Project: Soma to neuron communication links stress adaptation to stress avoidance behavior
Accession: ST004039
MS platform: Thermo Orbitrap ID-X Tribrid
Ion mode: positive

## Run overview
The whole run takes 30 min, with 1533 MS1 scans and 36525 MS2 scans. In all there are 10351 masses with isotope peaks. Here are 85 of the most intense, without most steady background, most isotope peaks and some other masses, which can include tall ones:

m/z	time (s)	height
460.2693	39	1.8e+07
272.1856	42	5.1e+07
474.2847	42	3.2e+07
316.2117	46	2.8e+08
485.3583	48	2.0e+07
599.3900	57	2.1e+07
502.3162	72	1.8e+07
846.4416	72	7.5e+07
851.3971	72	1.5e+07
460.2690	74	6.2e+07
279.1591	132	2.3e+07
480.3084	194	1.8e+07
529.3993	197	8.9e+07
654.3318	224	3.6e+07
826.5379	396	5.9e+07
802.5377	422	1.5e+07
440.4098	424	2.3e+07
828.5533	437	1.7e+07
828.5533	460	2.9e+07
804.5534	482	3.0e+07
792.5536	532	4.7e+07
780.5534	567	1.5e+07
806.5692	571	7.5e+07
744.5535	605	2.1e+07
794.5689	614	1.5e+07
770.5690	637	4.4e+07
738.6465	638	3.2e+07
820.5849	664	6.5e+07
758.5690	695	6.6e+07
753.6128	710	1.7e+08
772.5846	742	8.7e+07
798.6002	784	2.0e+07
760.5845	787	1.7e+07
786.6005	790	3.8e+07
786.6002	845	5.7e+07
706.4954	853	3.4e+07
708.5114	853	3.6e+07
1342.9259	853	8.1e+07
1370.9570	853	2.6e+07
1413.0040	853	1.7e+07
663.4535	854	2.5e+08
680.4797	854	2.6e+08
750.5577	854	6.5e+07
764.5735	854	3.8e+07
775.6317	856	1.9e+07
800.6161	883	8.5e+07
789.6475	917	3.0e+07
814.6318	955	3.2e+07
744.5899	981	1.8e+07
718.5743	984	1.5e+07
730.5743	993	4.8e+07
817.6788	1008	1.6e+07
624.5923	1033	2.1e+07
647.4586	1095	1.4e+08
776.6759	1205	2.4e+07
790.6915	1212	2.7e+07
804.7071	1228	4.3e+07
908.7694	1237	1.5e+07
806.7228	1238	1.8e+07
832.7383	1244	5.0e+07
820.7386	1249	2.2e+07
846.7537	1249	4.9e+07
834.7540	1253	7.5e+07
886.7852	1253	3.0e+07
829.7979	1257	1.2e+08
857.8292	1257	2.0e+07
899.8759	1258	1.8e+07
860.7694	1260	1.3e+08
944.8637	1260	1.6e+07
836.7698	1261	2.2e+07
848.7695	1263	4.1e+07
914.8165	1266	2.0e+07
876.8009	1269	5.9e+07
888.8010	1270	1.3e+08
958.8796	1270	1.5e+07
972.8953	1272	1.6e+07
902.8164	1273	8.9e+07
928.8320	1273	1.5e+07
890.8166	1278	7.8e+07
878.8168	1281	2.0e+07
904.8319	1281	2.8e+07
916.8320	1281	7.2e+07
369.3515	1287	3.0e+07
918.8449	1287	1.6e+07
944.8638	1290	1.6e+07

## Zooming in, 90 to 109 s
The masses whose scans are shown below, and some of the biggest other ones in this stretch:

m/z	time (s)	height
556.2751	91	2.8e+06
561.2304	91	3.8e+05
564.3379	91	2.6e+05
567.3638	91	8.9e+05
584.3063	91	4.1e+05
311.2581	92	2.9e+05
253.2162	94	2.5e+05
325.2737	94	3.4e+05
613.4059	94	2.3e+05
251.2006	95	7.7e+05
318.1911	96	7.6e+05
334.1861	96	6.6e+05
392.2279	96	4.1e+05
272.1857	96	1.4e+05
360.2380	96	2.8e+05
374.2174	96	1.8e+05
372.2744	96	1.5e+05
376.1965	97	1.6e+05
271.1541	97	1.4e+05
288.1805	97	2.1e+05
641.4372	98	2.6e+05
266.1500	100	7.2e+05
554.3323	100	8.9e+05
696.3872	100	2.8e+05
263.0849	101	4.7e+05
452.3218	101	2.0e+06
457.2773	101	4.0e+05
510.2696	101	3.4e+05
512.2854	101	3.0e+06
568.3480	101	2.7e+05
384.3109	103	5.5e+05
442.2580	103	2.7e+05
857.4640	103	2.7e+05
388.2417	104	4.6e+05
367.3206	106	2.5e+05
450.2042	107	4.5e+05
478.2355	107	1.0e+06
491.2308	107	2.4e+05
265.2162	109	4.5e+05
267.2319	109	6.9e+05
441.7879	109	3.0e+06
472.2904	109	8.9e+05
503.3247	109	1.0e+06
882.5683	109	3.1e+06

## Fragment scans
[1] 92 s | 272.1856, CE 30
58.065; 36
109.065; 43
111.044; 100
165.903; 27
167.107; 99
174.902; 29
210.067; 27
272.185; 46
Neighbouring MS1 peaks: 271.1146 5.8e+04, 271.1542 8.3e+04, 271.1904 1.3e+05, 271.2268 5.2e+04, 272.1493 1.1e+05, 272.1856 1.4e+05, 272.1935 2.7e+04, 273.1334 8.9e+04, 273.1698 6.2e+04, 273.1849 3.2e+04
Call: Ion formula C14H26NO4+; adduct and structure open. A better scan would help confirm this. (p = 0.91) The spectrum may be mixed.
Peak formulas, by exact mass: 109.065 = C7H9O+; 111.044 = C6H7O2+; 167.107 = C10H15O2+; 272.185 = C14H26NO4+ (precursor)

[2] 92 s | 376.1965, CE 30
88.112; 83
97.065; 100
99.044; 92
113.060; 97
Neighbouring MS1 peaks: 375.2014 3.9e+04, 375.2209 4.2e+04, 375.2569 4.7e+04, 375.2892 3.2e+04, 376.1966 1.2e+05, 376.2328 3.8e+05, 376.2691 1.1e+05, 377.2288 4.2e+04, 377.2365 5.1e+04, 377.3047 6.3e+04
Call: Best ion formula, uncertain: C17H30NO8+. (p = 0.57) The spectrum may be mixed.
Peak formulas, by exact mass: 88.112 = C5H14N+; 97.065 = C6H9O+; 99.044 = C5H7O2+; 113.060 = C6H9O2+

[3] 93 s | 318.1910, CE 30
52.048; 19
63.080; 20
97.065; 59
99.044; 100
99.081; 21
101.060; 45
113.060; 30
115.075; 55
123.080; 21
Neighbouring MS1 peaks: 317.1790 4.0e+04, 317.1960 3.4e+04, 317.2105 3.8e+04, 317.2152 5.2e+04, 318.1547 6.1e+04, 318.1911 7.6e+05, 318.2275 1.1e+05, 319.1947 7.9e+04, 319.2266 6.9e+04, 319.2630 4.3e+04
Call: C15H28NO6+; most likely C15H24O6 as [M+NH4]+. No structure assigned. (p = 0.86).
Peak formulas, by exact mass: 97.065 = C6H9O+; 99.044 = C5H7O2+; 99.081 = C6H11O+; 101.060 = C5H9O2+; 113.060 = C6H9O2+; 115.075 = C6H11O2+; 123.080 = C8H11O+

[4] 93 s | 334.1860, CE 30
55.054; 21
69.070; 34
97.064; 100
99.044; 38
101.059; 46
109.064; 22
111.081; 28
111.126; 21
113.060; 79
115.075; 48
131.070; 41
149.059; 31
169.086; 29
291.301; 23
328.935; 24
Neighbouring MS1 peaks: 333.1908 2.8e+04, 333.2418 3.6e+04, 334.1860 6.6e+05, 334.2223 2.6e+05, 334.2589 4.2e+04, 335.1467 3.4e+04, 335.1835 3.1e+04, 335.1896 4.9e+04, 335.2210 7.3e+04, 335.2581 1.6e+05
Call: Ion formula C15H28NO7+; adduct and structure open. (p = 0.97).
Peak formulas, by exact mass: 55.054 = C4H7+; 69.070 = C5H9+; 97.064 = C6H9O+; 99.044 = C5H7O2+; 101.059 = C5H9O2+; 109.064 = C7H9O+; 111.081 = C7H11O+; 113.060 = C6H9O2+; 115.075 = C6H11O2+; 131.070 = C6H11O3+; 149.059 = C9H9O2+; 169.086 = C9H13O3+

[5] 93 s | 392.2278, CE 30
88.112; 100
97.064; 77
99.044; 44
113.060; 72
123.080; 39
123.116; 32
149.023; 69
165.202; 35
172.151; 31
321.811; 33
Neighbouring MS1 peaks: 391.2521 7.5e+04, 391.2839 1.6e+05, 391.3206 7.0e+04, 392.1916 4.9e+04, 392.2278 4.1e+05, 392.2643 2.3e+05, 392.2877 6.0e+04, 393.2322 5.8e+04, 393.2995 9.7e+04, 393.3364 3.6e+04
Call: Best ion formula, uncertain: C18H34NO8+. (p = 0.69).
Peak formulas, by exact mass: 97.064 = C6H9O+; 99.044 = C5H7O2+; 113.060 = C6H9O2+; 123.080 = C8H11O+; 123.116 = C9H15+; 149.023 = C8H5O3+

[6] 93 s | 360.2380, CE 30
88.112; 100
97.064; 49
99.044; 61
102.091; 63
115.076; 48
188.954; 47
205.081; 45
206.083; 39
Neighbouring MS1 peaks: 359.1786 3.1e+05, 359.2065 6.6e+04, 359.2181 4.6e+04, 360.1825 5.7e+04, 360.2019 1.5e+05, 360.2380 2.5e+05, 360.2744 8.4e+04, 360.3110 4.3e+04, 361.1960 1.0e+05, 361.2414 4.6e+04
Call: Best ion formula, uncertain: C18H34NO6+. (p = 0.81) The spectrum may be mixed.
Peak formulas, by exact mass: 88.112 = C5H14N+; 97.064 = C6H9O+; 99.044 = C5H7O2+; 102.091 = C5H12NO+; 115.076 = C6H11O2+

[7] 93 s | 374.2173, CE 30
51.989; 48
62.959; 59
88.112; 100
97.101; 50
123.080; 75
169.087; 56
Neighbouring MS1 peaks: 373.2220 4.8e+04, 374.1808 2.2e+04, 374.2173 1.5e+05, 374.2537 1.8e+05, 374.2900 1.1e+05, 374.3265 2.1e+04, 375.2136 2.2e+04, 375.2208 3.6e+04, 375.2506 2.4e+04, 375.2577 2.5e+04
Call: Best ion formula, uncertain: C18H32NO7+. A better scan would help confirm this. (p = 0.83) The spectrum may be mixed.
Peak formulas, by exact mass: 88.112 = C5H14N+; 97.101 = C7H13+; 123.080 = C8H11O+

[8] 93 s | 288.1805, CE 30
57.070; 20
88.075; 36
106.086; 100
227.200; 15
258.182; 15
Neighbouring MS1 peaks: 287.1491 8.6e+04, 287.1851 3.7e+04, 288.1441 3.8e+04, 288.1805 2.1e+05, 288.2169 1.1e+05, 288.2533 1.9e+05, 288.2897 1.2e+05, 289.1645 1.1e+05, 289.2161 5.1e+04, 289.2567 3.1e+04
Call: Ion formula C14H26NO5+; adduct and structure open. (p = 0.95).
Peak formulas, by exact mass: 57.070 = C4H9+; 88.075 = C4H10NO+; 106.086 = C4H12NO2+

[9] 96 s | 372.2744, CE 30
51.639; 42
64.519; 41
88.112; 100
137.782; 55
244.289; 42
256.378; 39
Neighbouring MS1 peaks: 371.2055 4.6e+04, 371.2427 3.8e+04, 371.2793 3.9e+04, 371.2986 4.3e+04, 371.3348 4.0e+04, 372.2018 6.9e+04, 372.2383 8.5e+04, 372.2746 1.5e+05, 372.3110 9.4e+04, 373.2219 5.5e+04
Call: Best ion formula, uncertain: C20H38NO5+. A better scan would help confirm this. Some main peaks are unassigned, so the spectrum may be mixed. The spectrum may be mixed.

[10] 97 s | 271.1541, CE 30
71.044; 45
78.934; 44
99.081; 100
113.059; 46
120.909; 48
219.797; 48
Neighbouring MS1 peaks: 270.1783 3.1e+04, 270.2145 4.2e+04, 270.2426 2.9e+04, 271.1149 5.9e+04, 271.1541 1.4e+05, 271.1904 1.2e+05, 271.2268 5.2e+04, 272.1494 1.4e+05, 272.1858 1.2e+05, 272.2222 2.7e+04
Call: Best ion formula, uncertain: C14H23O5+. A better scan would help confirm this. Some main peaks are unassigned, so the spectrum may be mixed. The spectrum may be mixed.

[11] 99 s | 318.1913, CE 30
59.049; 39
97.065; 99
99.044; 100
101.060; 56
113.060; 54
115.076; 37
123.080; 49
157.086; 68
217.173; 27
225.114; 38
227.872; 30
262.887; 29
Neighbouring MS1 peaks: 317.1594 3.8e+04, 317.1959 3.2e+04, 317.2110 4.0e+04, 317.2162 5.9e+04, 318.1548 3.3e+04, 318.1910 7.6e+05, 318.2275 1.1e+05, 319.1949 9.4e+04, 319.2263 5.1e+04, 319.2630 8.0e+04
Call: Best ion formula, uncertain: C15H28NO6+. (p = 0.87).
Peak formulas, by exact mass: 59.049 = C3H7O+; 97.065 = C6H9O+; 99.044 = C5H7O2+; 101.060 = C5H9O2+; 113.060 = C6H9O2+; 115.076 = C6H11O2+; 123.080 = C8H11O+; 157.086 = C8H13O3+

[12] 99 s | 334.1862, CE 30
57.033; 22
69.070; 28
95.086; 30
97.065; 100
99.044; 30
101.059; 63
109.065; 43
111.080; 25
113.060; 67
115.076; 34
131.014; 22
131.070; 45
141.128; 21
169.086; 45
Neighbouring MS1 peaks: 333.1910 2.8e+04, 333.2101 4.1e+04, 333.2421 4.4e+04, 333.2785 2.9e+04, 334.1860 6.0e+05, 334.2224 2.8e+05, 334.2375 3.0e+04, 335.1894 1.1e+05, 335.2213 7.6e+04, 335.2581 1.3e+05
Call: Ion formula C15H28NO7+; adduct and structure open. (p = 0.97).
Peak formulas, by exact mass: 57.033 = C3H5O+; 69.070 = C5H9+; 95.086 = C7H11+; 97.065 = C6H9O+; 99.044 = C5H7O2+; 101.059 = C5H9O2+; 109.065 = C7H9O+; 111.080 = C7H11O+; 113.060 = C6H9O2+; 115.076 = C6H11O2+; 131.070 = C6H11O3+; 141.128 = C9H17O+; 169.086 = C9H13O3+

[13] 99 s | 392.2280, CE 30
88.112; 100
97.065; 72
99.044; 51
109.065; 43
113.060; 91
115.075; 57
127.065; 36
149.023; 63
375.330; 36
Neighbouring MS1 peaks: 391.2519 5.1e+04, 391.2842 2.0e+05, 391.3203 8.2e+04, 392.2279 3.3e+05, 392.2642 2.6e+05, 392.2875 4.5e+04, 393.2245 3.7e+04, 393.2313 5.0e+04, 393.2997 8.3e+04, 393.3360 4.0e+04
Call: Best ion formula, uncertain: C18H34NO8+. (p = 0.80) The spectrum may be mixed.
Peak formulas, by exact mass: 88.112 = C5H14N+; 97.065 = C6H9O+; 99.044 = C5H7O2+; 109.065 = C7H9O+; 113.060 = C6H9O2+; 115.075 = C6H11O2+; 149.023 = C8H5O3+

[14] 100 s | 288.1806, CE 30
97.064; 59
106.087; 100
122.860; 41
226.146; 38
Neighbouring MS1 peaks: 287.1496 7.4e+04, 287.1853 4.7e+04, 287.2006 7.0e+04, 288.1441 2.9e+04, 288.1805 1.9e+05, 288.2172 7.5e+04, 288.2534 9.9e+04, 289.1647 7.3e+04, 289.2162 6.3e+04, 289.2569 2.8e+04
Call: Best ion formula, uncertain: C14H26NO5+. A better scan would help confirm this. (p = 0.88) The spectrum may be mixed.
Peak formulas, by exact mass: 97.064 = C6H9O+; 106.087 = C4H12NO2+

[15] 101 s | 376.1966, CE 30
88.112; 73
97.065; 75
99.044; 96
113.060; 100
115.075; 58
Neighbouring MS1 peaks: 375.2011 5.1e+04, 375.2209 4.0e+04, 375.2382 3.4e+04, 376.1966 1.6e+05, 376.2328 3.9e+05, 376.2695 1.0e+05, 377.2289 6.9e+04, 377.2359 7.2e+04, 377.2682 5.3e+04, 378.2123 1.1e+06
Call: Best ion formula, uncertain: C17H30NO8+. (p = 0.85) The spectrum may be mixed.
Peak formulas, by exact mass: 97.065 = C6H9O+; 99.044 = C5H7O2+; 113.060 = C6H9O2+; 115.075 = C6H11O2+

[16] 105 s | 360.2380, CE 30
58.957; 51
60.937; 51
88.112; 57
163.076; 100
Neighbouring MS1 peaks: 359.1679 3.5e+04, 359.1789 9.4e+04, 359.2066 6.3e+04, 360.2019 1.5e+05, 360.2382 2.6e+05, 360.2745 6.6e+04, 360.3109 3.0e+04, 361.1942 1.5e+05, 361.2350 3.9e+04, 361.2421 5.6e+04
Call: Best ion formula, uncertain: C18H34NO6+. A better scan would help confirm this. The spectrum may be mixed.

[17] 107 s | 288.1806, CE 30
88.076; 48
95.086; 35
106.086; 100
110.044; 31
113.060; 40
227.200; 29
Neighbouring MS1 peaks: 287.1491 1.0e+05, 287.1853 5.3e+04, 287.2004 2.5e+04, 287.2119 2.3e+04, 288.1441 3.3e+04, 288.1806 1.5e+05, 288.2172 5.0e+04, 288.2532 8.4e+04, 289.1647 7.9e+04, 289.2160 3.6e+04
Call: Ion formula C14H26NO5+; adduct and structure open. A better scan would help confirm this. (p = 0.96) The spectrum may be mixed.
Peak formulas, by exact mass: 88.076 = C4H10NO+; 95.086 = C7H11+; 106.086 = C4H12NO2+; 110.044 = C2H8NO4+; 113.060 = C6H9O2+

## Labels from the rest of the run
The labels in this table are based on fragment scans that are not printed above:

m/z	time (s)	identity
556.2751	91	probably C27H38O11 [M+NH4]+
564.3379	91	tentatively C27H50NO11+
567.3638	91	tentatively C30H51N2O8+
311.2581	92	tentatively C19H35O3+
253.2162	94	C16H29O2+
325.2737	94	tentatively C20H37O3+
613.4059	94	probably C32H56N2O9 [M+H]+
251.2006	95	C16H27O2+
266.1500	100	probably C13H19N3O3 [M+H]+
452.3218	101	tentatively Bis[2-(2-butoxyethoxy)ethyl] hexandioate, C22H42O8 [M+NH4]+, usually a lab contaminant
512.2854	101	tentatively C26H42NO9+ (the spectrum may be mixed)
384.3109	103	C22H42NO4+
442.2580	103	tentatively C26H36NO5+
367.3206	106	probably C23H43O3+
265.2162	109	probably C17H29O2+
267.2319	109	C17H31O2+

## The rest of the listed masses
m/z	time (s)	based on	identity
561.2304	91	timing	probably [M+Na]+ of the molecule that gives 556.2751 (C27H38O11)
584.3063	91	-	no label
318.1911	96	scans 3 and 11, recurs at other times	probably C15H24O6 [M+NH4]+ (perhaps background, or a peak's tail)
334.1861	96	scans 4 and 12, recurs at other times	C15H28NO7+ (perhaps background, or a peak's tail)
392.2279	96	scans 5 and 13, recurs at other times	tentatively C18H34NO8+ (perhaps background, or a peak's tail)
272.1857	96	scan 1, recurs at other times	probably C14H26NO4+ (the spectrum may be mixed) (perhaps background, or a peak's tail)
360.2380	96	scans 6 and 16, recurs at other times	tentatively C18H34NO6+ (the spectrum may be mixed) (perhaps background, or a peak's tail)
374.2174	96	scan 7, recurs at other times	tentatively C18H32NO7+ (the spectrum may be mixed) (perhaps background, or a peak's tail)
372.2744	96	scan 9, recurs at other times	tentatively C20H38NO5+ (the spectrum may be mixed) (perhaps background, or a peak's tail)
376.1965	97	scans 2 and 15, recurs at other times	tentatively C17H30NO8+ (the spectrum may be mixed) (perhaps background, or a peak's tail)
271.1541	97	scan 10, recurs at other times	tentatively C14H23O5+ (the spectrum may be mixed) (perhaps background, or a peak's tail)
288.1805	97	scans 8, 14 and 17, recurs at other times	C14H26NO5+ (perhaps background, or a peak's tail)
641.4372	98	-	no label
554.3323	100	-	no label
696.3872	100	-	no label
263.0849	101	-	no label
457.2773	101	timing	probably [M+Na]+ of the molecule that gives 452.3218 (tentatively Bis[2-(2-butoxyethoxy)ethyl] hexandioate), usually a lab contaminant
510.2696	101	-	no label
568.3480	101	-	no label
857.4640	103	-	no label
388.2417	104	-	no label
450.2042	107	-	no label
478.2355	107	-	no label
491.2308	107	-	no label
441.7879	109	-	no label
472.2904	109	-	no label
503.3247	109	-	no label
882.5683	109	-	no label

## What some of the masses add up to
- At 91 s, 2 masses probably come from one molecule, C27H38O11: 556.2751 [M+NH4]+ and 561.2304 [M+Na]+.
- At 101 s, 2 masses probably come from one molecule, tentatively Bis[2-(2-butoxyethoxy)ethyl] hexandioate (C22H42O8), usually a lab contaminant: 452.3218 [M+NH4]+ and 457.2773 [M+Na]+.